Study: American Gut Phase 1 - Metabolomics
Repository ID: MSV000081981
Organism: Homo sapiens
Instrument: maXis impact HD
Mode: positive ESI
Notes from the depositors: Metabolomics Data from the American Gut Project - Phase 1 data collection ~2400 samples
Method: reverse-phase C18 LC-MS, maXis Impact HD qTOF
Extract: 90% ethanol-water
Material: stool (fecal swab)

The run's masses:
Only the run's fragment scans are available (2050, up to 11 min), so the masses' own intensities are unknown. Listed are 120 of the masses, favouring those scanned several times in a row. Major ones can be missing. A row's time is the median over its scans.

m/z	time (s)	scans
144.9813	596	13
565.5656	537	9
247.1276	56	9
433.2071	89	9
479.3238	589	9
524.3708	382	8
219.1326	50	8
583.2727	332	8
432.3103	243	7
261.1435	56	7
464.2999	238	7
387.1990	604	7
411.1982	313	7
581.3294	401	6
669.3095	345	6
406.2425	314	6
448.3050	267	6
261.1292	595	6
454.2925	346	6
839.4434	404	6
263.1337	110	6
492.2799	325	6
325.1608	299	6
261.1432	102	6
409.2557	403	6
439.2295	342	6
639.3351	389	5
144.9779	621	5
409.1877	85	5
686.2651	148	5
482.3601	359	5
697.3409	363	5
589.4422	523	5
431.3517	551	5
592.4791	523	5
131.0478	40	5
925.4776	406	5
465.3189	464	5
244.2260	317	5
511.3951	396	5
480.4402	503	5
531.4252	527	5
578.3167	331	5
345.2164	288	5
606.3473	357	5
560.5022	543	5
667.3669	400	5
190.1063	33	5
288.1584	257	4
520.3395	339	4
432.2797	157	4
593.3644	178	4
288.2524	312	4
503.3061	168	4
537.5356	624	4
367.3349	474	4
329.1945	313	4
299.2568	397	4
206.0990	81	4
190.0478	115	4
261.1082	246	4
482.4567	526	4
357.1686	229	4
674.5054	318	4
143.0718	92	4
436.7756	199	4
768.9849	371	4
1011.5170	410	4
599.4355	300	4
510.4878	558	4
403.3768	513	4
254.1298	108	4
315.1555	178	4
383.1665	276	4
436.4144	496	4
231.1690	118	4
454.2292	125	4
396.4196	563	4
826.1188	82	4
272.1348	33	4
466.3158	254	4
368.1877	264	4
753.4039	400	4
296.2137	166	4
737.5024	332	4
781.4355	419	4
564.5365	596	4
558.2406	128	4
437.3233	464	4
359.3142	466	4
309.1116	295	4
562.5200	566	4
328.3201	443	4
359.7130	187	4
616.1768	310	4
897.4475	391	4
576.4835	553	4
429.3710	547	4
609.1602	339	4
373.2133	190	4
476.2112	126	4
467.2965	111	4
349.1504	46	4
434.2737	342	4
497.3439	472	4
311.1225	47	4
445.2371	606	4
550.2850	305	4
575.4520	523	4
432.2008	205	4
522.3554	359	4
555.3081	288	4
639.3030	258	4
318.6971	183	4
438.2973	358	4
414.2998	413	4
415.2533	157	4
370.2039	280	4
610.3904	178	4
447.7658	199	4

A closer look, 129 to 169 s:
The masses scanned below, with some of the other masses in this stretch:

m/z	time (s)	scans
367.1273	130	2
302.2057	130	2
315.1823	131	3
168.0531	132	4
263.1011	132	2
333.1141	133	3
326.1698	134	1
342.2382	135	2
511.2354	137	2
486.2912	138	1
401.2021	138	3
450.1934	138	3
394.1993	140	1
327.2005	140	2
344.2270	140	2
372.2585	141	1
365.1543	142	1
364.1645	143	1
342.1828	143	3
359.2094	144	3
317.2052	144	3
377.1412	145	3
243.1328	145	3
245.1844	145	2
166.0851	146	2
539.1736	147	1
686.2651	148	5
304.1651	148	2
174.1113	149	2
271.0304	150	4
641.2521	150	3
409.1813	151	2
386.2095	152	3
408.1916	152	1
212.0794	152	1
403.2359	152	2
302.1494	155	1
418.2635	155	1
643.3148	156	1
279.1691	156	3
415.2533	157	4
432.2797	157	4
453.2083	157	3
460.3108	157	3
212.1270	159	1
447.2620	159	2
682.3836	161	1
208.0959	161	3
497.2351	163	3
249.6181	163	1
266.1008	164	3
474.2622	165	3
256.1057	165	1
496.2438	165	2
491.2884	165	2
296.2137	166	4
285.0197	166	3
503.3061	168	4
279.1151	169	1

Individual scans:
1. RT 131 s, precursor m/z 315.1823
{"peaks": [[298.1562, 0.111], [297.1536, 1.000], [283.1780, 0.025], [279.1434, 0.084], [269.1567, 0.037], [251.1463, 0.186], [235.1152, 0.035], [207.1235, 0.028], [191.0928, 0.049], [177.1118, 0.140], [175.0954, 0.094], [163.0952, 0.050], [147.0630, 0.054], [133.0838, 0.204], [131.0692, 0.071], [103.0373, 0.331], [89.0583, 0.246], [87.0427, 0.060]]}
Likely magnesium adduct ion: MgC15H31O3S+.

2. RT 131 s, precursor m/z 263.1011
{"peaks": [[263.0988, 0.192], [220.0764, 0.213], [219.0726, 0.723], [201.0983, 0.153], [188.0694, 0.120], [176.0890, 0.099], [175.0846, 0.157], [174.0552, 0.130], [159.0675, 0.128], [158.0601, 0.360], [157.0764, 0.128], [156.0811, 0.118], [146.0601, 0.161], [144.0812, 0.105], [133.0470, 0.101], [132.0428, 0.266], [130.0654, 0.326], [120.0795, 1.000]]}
Ion formula probably C13H15N2O4+. A better scan would help confirm this.

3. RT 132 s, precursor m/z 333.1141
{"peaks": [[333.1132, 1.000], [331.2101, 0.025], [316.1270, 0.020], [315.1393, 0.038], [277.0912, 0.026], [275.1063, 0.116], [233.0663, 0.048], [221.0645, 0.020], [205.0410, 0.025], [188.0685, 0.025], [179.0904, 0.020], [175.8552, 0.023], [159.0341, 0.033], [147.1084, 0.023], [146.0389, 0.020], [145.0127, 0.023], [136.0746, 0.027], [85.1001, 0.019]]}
Ion formula probably C12H22NaO9+. A better scan would help confirm this.

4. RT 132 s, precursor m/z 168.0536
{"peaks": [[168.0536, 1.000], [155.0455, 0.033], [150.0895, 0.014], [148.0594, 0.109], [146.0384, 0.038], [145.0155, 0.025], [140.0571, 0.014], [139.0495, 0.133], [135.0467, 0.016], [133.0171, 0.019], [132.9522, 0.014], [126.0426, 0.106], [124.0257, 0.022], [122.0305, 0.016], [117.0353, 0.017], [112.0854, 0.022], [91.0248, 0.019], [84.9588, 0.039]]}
Precursor loses CO to 140.0571, C2H2O to 126.0426. No formula scored well. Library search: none.

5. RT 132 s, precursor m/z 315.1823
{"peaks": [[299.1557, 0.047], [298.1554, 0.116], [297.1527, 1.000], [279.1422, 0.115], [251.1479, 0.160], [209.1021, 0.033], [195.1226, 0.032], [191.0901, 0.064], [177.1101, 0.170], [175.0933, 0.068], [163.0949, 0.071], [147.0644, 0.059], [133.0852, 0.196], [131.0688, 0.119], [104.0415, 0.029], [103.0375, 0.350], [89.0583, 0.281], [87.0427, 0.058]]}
Likely magnesium adduct ion: MgC15H31O3S+.

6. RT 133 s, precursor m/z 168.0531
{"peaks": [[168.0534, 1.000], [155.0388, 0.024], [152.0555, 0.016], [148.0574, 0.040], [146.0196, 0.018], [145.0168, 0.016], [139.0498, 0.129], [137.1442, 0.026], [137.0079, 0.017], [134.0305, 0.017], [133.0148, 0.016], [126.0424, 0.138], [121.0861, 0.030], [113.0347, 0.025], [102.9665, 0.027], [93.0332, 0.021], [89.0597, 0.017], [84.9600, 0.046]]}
Precursor loses H2O + NH3 to 133.0148, C2H2O to 126.0424. Fragments with one fitting formula: 89.0597 C4H9O2+. No formula scored well. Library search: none.

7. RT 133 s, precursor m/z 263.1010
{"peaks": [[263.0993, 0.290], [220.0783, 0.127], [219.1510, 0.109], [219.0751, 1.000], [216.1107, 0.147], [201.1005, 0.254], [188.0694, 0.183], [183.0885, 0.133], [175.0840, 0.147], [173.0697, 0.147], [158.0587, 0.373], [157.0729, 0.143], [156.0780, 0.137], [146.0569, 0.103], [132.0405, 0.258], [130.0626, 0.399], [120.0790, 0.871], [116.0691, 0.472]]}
Likely formula C13H14N2O4 ([M+H]+, ion C13H15N2O4+).
Peak formulas, by exact mass:
- 116.0691: C5H10NO2+ loss of C8H5NO2
- 120.0790: C8H10N+ loss of C5H5NO4
- 158.0587: C10H8NO+ loss of C3H7NO3
- 173.0697: C10H9N2O+ loss of C3H6O3
- 175.0840: C10H11N2O+ loss of C3H4O3
- 188.0694: C11H10NO2+ loss of C2H5NO2
- 201.1005: C12H13N2O+ loss of CH2O3
- 219.0751: C11H11N2O3+ loss of C2H4O
- 263.0993: precursor

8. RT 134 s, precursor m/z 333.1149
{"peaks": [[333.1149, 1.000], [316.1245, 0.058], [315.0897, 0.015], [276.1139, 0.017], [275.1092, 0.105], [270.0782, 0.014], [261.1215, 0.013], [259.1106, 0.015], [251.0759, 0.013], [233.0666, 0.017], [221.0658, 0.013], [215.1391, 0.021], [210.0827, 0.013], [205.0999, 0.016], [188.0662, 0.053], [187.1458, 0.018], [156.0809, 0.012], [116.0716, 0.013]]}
Ion formula probably C12H22NaO9+. A better scan would help confirm this.

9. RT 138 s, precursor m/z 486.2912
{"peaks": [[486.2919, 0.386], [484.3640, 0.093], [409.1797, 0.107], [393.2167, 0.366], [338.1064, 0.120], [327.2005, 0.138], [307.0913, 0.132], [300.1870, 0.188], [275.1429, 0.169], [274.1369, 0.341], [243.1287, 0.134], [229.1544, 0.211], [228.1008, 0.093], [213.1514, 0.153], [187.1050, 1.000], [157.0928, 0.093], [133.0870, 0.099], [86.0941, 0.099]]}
No formula scored well. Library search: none.

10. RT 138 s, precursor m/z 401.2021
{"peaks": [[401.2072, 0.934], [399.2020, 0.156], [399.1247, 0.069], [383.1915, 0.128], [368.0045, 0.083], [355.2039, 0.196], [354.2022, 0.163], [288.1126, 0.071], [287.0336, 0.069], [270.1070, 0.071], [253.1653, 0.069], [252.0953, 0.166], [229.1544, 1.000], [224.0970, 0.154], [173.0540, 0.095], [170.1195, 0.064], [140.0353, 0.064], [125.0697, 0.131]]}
Precursor loses H2O to 383.1915. Candidate ion formulas, none certain: C17H29N4O7+, score 0.10. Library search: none.

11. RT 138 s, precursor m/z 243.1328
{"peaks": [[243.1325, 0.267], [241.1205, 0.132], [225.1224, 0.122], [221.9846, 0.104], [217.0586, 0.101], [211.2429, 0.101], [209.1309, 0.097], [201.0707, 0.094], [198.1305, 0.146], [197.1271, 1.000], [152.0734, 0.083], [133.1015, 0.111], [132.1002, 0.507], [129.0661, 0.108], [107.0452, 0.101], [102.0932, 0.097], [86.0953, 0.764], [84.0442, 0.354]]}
Likely formula C11H18N2O4 ([M+H]+, ion C11H19N2O4+). Likely class: Carboxylic acids and derivatives. A better scan would help confirm this.
Peak formulas, by exact mass:
- 84.0442: C4H6NO+ loss of C7H13NO3
- 86.0953: C5H12N+ loss of C6H7NO4
- 107.0452: C2H7N2O3+ loss of C9H12O
- 132.1002: C6H14NO2+ loss of C5H5NO2
- 197.1271: C10H17N2O2+ loss of CH2O2
- 225.1224: C11H17N2O3+ loss of H2O
- 243.1325: precursor

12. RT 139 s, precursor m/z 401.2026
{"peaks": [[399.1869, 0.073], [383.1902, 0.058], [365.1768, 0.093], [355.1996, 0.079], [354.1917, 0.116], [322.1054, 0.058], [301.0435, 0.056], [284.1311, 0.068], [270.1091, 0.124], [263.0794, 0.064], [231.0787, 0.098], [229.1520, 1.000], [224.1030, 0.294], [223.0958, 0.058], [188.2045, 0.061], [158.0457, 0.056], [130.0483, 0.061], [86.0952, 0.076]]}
Fragments with one fitting formula: 86.0952 C5H12N+. Candidate ion formulas, none certain: C17H29N4O7+, score 0.19. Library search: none.

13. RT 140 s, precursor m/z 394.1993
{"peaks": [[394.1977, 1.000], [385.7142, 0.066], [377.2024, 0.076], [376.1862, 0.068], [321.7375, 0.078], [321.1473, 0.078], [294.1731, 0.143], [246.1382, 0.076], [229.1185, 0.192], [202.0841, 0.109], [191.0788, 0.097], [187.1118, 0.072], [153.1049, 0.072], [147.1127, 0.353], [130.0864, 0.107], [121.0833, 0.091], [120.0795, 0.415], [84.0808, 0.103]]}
Precursor loses H2O to 376.1862. Fragments with one fitting formula: 130.0864 C6H12NO2+, 120.0795 C8H10N+, 84.0808 C5H10N+. Possible markers: 120.0795 (phenylalanine immonium), 84.0808 (lysine or pipecolate immonium). Candidate ion formulas, none certain: C16H32N3O6S+, score 0.28. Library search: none.

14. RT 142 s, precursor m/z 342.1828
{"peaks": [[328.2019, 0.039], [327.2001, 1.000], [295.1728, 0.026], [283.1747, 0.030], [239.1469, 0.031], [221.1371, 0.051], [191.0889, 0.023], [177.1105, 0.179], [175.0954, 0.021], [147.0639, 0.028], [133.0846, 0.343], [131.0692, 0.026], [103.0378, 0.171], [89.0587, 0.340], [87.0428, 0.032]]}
Likely magnesium adduct ion: MgC18H28N3S+.

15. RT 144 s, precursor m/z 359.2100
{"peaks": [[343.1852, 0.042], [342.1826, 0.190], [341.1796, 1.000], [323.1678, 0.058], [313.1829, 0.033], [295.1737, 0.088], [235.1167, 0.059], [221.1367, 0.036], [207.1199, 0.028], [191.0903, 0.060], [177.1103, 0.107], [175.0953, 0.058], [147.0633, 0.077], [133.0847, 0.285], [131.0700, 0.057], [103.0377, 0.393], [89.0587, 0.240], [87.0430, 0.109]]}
Likely magnesium adduct ion: MgC17H35O4S+.

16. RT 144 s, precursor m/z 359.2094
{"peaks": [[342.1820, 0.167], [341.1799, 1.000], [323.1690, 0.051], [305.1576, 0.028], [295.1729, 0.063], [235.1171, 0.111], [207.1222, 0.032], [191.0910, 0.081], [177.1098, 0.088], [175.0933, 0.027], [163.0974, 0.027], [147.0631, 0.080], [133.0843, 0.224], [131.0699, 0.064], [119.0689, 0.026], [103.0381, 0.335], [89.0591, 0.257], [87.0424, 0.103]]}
Likely magnesium adduct ion: MgC17H35O4S+.

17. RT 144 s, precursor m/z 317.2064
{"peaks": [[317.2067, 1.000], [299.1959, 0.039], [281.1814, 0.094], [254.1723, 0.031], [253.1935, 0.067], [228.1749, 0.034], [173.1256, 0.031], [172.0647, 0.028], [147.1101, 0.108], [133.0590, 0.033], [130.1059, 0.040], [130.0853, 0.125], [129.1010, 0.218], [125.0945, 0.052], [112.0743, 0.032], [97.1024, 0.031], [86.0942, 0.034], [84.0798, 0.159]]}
Likely formula C15H28N2O5 ([M+H]+, ion C15H29N2O5+). Likely class: Carboxylic acids and derivatives.
Peak formulas, by exact mass:
- 84.0798: C5H10N+
- 112.0743: C6H10NO+
- 125.0945: C8H13O+ loss of C7H16N2O4
- 129.1010: C6H13N2O+ loss of C9H16O4
- 130.0853: C6H12NO2+ loss of C9H17NO3
- 133.0590: C4H9N2O3+ loss of C11H20O2
- 173.1256: C8H17N2O2+ loss of C7H12O3
- 254.1723: C14H24NO3+ loss of CH5NO2
- 281.1814: C15H25N2O3+ loss of 2 H2O
- 299.1959: C15H27N2O4+ loss of H2O
- 317.2067: precursor
Possible structures for C15H28N2O5 [M+H]+ (probability):
- 9-[[(5S)-5-amino-5-carboxypentyl]amino]-9-oxononanoic acid, NC(CCCCNC(=O)CCCCCCCC(=O)O)C(=O)O (0.13)
- 9-[[(1S)-5-amino-1-carboxypentyl]amino]-9-oxononanoic acid, NCCCCC(NC(=O)CCCCCCCC(=O)O)C(=O)O (in silico) (0.05)
- CCCCCC(CC(=O)NC(CCCCN)C(=O)O)C(=O)O (in silico) (0.03)
- not listed (0.79)

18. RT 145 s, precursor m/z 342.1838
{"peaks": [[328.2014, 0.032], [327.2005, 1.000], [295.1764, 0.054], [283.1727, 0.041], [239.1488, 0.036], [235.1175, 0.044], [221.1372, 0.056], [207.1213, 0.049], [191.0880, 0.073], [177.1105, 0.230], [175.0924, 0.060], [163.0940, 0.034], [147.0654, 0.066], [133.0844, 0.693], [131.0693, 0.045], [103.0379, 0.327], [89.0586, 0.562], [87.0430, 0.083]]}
Likely magnesium adduct ion: MgC18H28N3S+.

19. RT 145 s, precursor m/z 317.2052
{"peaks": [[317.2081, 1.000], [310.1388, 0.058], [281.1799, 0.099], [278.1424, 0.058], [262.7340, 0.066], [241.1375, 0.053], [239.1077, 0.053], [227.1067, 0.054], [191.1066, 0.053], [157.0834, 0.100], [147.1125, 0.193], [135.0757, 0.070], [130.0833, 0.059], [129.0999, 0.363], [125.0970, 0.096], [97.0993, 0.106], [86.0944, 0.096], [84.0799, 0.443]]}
Fragments with one fitting formula: 97.0993 C7H13+, 84.0799 C5H10N+. Possible markers: 84.0799 (lysine or pipecolate immonium). Candidate ion formulas, none certain: C15H29N2O5+, score 0.13. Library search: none.

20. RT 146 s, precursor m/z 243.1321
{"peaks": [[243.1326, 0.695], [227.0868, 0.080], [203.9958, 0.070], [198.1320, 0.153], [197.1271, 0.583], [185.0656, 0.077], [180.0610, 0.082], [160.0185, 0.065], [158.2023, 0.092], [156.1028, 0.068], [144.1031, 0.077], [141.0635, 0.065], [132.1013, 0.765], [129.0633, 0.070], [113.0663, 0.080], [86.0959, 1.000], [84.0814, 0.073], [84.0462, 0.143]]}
Likely formula C11H18N2O4 ([M+H]+, ion C11H19N2O4+). Likely class: Carboxylic acids and derivatives. A better scan would help confirm this.
Peak formulas, by exact mass:
- 86.0959: C5H12N+ loss of C6H7NO4
- 132.1013: C6H14NO2+ loss of C5H5NO2
- 141.0635: C6H9N2O2+ loss of C5H10O2
- 197.1271: C10H17N2O2+ loss of CH2O2
- 243.1326: precursor
Possible structures for C11H18N2O4 [M+H]+ (probability):
- Pyroglutamylleucine, CC(C)CC(NC(=O)C1CCC(=O)N1)C(=O)O (0.07)
- PyroglutamylIsoleucine, CCC(C)C(NC(=O)C1CCC(=O)N1)C(=O)O (0.03)
- not listed (0.90)

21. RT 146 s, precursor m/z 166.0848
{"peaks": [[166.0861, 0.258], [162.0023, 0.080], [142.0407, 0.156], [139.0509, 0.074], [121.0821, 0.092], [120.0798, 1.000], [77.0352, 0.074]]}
Likely formula C9H11NO2 ([M+H]+, ion C9H12NO2+).
Peak formulas, by exact mass:
- 120.0798: C8H10N+ loss of CH2O2
- 166.0861: precursor
Possible structures for C9H11NO2 [M+H]+ (probability):
- Phenylalanine, NC(Cc1ccccc1)C(=O)O (0.30)
- not listed (0.70)

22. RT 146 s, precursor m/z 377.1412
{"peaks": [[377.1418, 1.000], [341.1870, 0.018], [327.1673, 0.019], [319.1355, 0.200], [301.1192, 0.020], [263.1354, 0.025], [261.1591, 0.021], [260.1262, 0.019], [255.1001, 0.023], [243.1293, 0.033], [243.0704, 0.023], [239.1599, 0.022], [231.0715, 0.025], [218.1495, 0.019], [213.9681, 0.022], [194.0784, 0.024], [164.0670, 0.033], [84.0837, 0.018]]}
Likely Riboflavin, Cc1cc2nc3c(=O)[nH]c(=O)nc-3n(CC(O)C(O)C(O)CO)c2cc1C or a close isomer (C17H20N4O6, [M+H]+). A better scan would help confirm this.
Peak formulas, by exact mass:
- 231.0715: C7H11N4O5+ loss of C10H10O
- 243.0704: C8H11N4O5+ loss of C9H10O
- 260.1262: C15H18NO3+ loss of C2H3N3O3
- 261.1591: C15H21N2O2+ loss of C2N2O4
- 263.1354: C14H19N2O3+ loss of C3H2N2O3
- 319.1355: C15H19N4O4+ loss of C2H2O2
- 377.1418: precursor
Possible structures for C17H20N4O6 [M+H]+ (probability):
- Riboflavin, Cc1cc2nc3c(=O)[nH]c(=O)nc-3n(CC(O)C(O)C(O)CO)c2cc1C (0.42)
- Cc1ccc2c(nc3c(=O)[nH]c(=O)nc-3n2CC(O)C(O)C(O)CO)c1C (0.05)
- not listed (0.53)

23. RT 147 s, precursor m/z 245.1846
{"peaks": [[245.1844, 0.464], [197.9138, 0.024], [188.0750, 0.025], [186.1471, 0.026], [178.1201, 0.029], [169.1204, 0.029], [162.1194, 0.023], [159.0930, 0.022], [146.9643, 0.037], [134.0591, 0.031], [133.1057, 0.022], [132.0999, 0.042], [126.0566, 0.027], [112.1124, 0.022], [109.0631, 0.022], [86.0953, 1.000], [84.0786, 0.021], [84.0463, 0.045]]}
Likely H-Ile-Leu-OH, CCC(C)C(N)C(=O)NC(CC(C)C)C(=O)O or a close isomer (C12H24N2O3, [M+H]+). Likely class: Carboxylic acids and derivatives.
Peak formulas, by exact mass:
- 86.0953: C5H12N+ loss of C7H13NO3
- 132.0999: C6H14NO2+ loss of C6H11NO
- 245.1844: precursor

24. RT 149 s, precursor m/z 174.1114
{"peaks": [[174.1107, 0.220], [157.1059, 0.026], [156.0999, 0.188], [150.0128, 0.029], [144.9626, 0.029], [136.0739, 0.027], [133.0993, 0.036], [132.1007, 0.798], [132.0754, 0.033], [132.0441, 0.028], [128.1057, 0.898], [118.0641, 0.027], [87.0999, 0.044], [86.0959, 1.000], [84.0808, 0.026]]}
Ion formula C8H16NO3+; adduct and structure open. Likely class: Carboxylic acids and derivatives.
Peak formulas, by exact mass:
- 86.0959: C5H12N+ loss of C3H4O3
- 128.1057: C7H14NO+ loss of CH2O2
- 132.1007: C6H14NO2+ loss of C2H2O
- 156.0999: C8H14NO2+ loss of H2O
- 174.1107: precursor
Possible structures for C8H15NO3 [M+H]+ (probability):
- N-acetyl-l-leucine, CC(=O)NC(CC(C)C)C(=O)O (0.18)
- N-Acetyl-allo-isoleucine, CCC(C)C(NC(C)=O)C(=O)O (0.07)
- not listed (0.75)

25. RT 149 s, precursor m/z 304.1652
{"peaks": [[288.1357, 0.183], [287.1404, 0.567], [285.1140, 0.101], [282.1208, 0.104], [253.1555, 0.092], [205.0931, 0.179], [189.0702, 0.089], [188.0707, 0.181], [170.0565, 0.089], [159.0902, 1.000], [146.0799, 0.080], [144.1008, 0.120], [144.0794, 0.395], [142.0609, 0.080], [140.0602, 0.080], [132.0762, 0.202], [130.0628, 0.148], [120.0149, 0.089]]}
Likely formula C16H21N3O3 ([M+H]+, ion C16H22N3O3+). Likely class: Carboxylic acids and derivatives.
Peak formulas, by exact mass:
- 130.0628: C9H8N+ loss of C7H14N2O3
- 132.0762: C4H10N3O2+ loss of C12H12O
- 142.0609: C5H8N3O2+ loss of C11H14O
- 144.0794: C10H10N+ loss of C6H12N2O3
- 144.1008: C7H14NO2+ loss of C9H8N2O
- 146.0799: C6H12NO3+ loss of C10H10N2
- 159.0902: C10H11N2+ loss of C6H11NO3
Possible structures for C16H21N3O3 [M+H]+ (probability):
- tryptophylvaline, CC(C)C(NC(=O)C(N)Cc1c[nH]c2ccccc12)C(=O)O (0.22)
- 2-(2-aminopentanoylamino)-3-(1H-indol-3-yl)propanoic acid, CCCC(N)C(=O)NC(Cc1c[nH]c2ccccc12)C(=O)O (0.05)
- Val-trp, CC(C)C(N)C(=O)NC(Cc1c[nH]c2ccccc12)C(=O)O (0.04)
- CCCC(NC(=O)C(N)Cc1c[nH]c2ccccc12)C(=O)O (in silico) (0.04)
- COC(=O)C(C)(C)NC(=O)C(N)Cc1c[nH]c2ccccc12 (in silico) (0.03)
- not listed (0.62)

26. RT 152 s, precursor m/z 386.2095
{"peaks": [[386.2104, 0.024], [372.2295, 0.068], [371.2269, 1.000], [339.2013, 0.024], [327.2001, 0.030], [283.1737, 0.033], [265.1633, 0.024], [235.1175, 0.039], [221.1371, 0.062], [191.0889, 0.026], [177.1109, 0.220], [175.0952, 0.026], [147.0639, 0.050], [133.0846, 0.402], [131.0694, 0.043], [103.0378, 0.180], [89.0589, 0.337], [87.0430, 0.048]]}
Likely magnesium adduct ion: MgC13H34N2O9+.

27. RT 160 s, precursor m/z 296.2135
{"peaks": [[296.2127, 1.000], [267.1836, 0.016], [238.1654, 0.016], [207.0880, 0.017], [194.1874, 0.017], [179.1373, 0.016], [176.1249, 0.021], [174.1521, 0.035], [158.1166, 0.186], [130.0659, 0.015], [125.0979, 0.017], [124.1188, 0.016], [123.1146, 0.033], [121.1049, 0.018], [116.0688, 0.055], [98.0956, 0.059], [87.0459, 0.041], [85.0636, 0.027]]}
Fragments with one fitting formula: 98.0956 C6H12N+. No formula scored well. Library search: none.

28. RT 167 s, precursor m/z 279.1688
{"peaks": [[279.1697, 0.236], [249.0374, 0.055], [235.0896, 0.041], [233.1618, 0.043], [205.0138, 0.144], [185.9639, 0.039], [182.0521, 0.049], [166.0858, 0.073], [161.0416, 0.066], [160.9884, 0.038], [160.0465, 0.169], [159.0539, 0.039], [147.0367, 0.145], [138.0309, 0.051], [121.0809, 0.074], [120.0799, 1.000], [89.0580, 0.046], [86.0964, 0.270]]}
Likely formula C15H22N2O3 ([M+H]+, ion C15H23N2O3+). Likely class: Carboxylic acids and derivatives.
Peak formulas, by exact mass:
- 86.0964: C5H12N+ loss of C10H11NO3
- 120.0799: C8H10N+ loss of C7H13NO3
- 166.0858: C9H12NO2+ loss of C6H11NO
- 233.1618: C14H21N2O+ loss of CH2O2
- 279.1697: precursor

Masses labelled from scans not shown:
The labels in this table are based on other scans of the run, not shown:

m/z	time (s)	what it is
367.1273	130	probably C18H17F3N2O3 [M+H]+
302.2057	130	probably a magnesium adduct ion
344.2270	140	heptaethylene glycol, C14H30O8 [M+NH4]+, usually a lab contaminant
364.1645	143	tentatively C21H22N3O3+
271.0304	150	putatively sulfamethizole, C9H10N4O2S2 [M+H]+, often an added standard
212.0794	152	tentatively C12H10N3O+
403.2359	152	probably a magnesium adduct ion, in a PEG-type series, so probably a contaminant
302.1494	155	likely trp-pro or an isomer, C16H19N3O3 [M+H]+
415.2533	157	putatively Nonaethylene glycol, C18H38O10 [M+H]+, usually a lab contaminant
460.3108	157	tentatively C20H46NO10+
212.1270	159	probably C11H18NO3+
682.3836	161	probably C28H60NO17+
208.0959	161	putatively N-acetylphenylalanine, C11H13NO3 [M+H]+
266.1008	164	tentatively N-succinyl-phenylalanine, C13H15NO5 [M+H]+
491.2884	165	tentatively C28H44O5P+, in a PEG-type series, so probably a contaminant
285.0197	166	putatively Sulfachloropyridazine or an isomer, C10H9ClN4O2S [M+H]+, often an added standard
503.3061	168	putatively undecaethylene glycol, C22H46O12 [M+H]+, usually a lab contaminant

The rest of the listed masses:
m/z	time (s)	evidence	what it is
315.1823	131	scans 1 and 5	probably a magnesium adduct ion, in a PEG-type series, so probably a contaminant
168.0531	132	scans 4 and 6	not assigned
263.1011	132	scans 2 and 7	probably C13H14N2O4 [M+H]+
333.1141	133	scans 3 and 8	tentatively C12H22NaO9+
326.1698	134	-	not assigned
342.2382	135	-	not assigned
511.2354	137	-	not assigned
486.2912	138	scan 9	not assigned
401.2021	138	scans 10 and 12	not assigned
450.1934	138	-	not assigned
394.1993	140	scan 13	not assigned
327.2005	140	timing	probably [M+H]+ of the molecule that gives 344.2270 (heptaethylene glycol), usually a lab contaminant
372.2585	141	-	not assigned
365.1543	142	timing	probably [M+K]+ of the molecule that gives 344.2270 (heptaethylene glycol), usually a lab contaminant
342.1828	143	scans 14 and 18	probably a magnesium adduct ion, in a PEG-type series, so probably a contaminant
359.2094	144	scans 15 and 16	probably a magnesium adduct ion, in a PEG-type series, so probably a contaminant
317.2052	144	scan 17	probably C15H28N2O5 [M+H]+
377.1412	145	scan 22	likely Riboflavin or an isomer, C17H20N4O6 [M+H]+
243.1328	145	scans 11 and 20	probably C11H18N2O4 [M+H]+
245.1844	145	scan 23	likely H-Ile-Leu-OH or an isomer, C12H24N2O3 [M+H]+
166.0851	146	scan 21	probably C9H11NO2 [M+H]+
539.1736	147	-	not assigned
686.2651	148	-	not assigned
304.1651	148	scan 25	probably C16H21N3O3 [M+H]+
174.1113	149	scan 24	C8H16NO3+
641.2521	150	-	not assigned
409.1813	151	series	probably a PEG-type polymer or detergent, one of a series with steps of C2H4O
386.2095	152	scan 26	probably a magnesium adduct ion, in a PEG-type series, so probably a contaminant
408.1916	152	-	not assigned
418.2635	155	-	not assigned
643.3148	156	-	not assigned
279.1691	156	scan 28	probably C15H22N2O3 [M+H]+
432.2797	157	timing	probably [M+NH4]+ of the molecule that gives 415.2533 (putatively Nonaethylene glycol), usually a lab contaminant
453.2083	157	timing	probably [M+K]+ of the molecule that gives 415.2533 (putatively Nonaethylene glycol), usually a lab contaminant
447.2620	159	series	probably a PEG-type polymer or detergent, one of a series with steps of C2H4O
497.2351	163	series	probably a PEG-type polymer or detergent, one of a series with steps of C2H4O
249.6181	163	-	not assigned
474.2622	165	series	probably a PEG-type polymer or detergent, one of a series with steps of C2H4O
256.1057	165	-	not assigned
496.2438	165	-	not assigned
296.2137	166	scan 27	not assigned
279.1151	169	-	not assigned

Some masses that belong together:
- At 140 s, 3 masses probably come from one molecule, heptaethylene glycol (C14H30O8), usually a lab contaminant: 344.2270 [M+NH4]+, 327.2005 [M+H]+ and 365.1543 [M+K]+.
- At 157 s, 3 masses probably come from one molecule, putatively Nonaethylene glycol (C18H38O10), usually a lab contaminant: 415.2533 [M+H]+, 432.2797 [M+NH4]+ and 453.2083 [M+K]+.